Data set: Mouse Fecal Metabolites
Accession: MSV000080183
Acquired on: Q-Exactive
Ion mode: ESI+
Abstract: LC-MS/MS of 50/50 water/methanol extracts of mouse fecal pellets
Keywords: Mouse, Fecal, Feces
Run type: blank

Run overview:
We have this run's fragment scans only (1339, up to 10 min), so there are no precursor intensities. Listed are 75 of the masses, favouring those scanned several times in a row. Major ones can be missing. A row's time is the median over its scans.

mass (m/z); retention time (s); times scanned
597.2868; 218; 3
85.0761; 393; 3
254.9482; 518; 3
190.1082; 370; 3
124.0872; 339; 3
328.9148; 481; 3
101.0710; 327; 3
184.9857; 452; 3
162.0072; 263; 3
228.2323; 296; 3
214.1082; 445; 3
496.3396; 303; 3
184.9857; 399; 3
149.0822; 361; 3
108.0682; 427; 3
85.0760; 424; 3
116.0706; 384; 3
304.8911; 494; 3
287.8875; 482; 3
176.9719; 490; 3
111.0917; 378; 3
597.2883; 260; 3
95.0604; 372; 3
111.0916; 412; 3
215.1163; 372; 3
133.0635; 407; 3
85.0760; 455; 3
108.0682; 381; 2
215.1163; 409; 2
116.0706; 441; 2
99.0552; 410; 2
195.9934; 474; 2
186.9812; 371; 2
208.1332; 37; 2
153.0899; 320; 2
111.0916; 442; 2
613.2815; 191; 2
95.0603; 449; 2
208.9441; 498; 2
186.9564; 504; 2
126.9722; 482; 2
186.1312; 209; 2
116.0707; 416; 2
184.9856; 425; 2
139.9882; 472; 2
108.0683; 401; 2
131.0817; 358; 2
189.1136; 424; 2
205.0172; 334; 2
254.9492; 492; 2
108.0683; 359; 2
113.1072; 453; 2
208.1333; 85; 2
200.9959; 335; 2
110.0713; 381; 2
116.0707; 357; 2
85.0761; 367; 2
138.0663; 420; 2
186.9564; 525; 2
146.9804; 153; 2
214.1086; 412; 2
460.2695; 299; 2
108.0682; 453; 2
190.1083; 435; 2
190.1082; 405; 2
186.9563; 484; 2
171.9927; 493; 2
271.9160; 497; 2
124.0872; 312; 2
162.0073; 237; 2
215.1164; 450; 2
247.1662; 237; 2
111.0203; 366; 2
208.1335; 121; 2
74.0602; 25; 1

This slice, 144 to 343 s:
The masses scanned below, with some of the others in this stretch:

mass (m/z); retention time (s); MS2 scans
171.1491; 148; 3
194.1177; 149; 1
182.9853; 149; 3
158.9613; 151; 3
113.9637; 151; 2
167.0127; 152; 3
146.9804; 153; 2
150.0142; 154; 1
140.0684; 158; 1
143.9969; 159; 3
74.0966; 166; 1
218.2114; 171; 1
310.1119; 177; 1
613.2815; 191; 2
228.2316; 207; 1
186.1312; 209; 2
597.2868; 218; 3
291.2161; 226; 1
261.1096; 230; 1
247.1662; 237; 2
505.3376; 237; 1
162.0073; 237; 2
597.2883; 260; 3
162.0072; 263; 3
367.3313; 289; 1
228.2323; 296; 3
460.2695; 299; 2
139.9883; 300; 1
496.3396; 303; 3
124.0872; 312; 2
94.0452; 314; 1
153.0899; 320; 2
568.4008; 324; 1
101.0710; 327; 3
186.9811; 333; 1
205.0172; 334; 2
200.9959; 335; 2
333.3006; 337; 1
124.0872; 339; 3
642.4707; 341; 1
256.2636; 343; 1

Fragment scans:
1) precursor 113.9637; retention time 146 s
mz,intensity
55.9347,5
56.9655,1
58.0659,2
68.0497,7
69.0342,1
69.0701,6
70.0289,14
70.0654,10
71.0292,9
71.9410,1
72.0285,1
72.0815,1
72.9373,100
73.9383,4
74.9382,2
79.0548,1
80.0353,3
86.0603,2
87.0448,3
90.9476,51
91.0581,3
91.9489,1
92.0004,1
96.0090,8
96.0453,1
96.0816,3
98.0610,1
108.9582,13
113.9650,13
Probably not a sample metabolite as such: iron adduct ion, FeC2H4NO+.

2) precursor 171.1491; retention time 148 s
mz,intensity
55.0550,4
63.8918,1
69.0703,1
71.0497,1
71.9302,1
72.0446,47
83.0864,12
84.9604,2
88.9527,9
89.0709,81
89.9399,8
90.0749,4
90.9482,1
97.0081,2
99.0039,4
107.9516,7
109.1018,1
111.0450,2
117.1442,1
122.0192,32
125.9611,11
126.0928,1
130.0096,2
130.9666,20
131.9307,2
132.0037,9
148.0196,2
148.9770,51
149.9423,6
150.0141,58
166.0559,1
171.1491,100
Peaks explained: 89.0709 C3H9N2O+, 83.0864 C6H11+, 72.0446 C3H6NO+, 55.0550 C4H7+. Tentatively 3-Cyclohexyl-1,1-dimethylurea, CN(C)C(=O)NC1CCCCC1 or a related isomer (C9H18N2O, [M+H]+).

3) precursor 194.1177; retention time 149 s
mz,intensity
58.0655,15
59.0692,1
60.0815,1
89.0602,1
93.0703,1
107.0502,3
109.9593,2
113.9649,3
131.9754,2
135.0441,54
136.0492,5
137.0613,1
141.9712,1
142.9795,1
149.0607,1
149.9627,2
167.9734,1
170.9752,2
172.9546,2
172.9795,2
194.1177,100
Neutral losses: C3H9N to 135.0441. Composition C11H16NO2+; not identified further. This scan alone may not settle the call.

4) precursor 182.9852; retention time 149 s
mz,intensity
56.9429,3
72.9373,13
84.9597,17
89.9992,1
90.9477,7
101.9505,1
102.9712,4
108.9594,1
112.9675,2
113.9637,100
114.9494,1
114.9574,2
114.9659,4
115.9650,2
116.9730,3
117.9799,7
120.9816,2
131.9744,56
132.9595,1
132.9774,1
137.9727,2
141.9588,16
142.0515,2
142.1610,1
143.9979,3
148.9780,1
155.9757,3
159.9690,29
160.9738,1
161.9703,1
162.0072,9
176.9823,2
Reads as inorganic or metal-containing ion.

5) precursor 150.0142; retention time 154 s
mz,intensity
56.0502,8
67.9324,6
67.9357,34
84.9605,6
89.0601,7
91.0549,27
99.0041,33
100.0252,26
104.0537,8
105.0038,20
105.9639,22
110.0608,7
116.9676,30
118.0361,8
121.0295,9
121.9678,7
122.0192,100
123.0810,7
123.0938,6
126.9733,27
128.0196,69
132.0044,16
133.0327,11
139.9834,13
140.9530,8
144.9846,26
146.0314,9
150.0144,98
Neutral losses: H2O to 132.0044, CO to 122.0192. Formula: undetermined. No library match.

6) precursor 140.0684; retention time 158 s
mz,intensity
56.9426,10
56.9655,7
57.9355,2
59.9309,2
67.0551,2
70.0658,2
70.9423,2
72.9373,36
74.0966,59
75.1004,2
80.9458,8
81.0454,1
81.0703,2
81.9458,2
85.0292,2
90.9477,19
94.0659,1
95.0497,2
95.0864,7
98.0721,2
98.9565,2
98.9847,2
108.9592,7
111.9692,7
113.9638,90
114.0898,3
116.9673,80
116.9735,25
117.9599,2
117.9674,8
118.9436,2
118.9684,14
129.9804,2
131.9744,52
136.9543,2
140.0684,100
Reads as inorganic or metal-containing ion. This scan alone may not settle the call.

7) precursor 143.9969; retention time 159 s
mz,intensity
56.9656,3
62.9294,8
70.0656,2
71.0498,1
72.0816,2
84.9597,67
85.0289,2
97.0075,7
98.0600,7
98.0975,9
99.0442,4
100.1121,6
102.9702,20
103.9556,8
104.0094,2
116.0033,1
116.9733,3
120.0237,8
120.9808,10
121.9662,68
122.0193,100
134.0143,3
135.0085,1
Reads as inorganic or metal-containing ion. This scan alone may not settle the call.

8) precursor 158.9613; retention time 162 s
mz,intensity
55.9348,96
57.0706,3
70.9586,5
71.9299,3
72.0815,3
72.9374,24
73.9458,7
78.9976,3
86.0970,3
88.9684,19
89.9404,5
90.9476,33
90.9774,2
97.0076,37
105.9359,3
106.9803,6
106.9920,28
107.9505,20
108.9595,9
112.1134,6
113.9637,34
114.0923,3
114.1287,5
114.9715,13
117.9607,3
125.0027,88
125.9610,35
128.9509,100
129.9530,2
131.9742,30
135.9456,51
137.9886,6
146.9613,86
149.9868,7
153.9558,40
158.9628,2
Reads as inorganic or metal-containing ion.

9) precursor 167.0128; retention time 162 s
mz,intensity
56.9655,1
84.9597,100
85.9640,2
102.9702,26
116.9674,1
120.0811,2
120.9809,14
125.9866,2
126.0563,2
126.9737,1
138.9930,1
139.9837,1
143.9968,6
Reads as inorganic or metal-containing ion.

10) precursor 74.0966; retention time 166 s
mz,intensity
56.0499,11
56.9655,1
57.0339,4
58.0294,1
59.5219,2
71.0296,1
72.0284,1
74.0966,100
Best ion formula, uncertain: C4H12N+. This scan alone may not settle the call.

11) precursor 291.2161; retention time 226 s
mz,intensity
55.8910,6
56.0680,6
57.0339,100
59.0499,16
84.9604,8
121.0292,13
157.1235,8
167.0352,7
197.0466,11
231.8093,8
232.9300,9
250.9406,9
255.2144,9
Low-mass fragments fit 157.1235 C9H17O2+, 59.0499 C3H7O+, 57.0339 C3H5O+. Ranked ion formulas (unconfirmed): C15H31O5+, score 0.57. The first would be C15H30O5 as [M+H]+. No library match.

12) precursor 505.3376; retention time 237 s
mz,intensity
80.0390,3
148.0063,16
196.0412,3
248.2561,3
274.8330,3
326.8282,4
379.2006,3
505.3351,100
Composition C24H50NaO9+; not identified further. Another ion of the same compound would help confirm this.

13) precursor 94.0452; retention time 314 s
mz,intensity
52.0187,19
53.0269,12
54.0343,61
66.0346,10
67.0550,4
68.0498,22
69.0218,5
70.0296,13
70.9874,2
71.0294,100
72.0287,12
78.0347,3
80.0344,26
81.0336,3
Formula: undetermined. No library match.

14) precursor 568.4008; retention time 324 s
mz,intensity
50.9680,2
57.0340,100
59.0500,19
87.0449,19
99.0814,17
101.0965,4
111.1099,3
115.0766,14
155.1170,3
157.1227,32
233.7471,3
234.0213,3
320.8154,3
Fragments: 157.1227 C9H17O2+, 57.0340 C3H5O+. Likely formula C28H54O10 ([M+NH4]+, ion C28H58NO10+).

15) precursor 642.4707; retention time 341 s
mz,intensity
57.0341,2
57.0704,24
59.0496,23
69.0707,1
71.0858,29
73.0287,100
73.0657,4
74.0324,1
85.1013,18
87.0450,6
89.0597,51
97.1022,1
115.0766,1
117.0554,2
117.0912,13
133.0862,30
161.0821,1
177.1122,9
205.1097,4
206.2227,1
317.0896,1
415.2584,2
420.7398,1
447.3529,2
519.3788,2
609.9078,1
Low-mass fragments fit 89.0597 C4H9O2+, 73.0287 C3H5O2+, 71.0858 C5H11+, 59.0496 C3H7O+, 57.0704 C4H9+. Commonly read as 89.0597 (polyethylene glycol unit), though other structures fit. Formula: undetermined. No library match.

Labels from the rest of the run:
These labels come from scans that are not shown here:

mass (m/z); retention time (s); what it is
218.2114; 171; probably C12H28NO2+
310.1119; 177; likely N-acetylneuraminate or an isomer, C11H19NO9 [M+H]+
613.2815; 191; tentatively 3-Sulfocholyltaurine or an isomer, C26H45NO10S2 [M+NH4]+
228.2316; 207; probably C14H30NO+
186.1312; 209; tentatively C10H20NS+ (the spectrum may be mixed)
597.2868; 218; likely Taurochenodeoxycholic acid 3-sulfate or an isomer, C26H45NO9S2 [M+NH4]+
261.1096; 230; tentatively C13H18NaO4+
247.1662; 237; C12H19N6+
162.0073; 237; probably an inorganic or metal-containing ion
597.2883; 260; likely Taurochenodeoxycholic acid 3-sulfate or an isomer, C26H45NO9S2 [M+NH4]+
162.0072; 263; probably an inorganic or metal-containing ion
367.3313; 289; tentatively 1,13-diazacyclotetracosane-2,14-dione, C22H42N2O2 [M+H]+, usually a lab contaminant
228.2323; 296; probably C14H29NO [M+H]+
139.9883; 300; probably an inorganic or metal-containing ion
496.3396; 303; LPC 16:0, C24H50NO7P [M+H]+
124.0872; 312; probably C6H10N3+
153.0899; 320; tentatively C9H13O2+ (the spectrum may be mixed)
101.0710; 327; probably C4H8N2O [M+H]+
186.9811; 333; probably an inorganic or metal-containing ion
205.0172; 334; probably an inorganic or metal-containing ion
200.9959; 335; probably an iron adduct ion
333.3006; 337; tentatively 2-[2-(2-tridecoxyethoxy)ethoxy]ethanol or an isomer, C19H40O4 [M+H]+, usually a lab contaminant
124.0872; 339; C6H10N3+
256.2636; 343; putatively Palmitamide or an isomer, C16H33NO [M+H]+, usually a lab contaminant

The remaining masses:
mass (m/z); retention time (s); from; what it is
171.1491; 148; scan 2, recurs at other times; tentatively 3-Cyclohexyl-1,1-dimethylurea or an isomer, C9H18N2O [M+H]+ (perhaps background, or a peak's tail)
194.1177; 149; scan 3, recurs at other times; probably C11H16NO2+ (perhaps background, or a peak's tail)
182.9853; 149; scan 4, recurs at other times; probably an inorganic or metal-containing ion (perhaps background, or a peak's tail)
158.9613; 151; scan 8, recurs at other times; probably an inorganic or metal-containing ion (perhaps background, or a peak's tail)
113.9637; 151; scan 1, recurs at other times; probably an iron adduct ion (perhaps background, or a peak's tail)
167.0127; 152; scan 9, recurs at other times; probably an inorganic or metal-containing ion (perhaps background, or a peak's tail)
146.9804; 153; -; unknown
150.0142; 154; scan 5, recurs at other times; unknown (perhaps background, or a peak's tail)
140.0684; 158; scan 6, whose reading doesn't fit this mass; unknown
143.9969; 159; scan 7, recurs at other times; probably an inorganic or metal-containing ion (perhaps background, or a peak's tail)
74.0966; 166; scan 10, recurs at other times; tentatively C4H12N+ (perhaps background, or a peak's tail)
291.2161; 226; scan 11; unknown
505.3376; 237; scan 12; probably C24H50NaO9+
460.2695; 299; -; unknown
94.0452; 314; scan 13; unknown
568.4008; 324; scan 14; probably C28H54O10 [M+NH4]+
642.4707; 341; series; likely a PEG-type polymer or detergent, one of a series 44.026 Da apart in neutral mass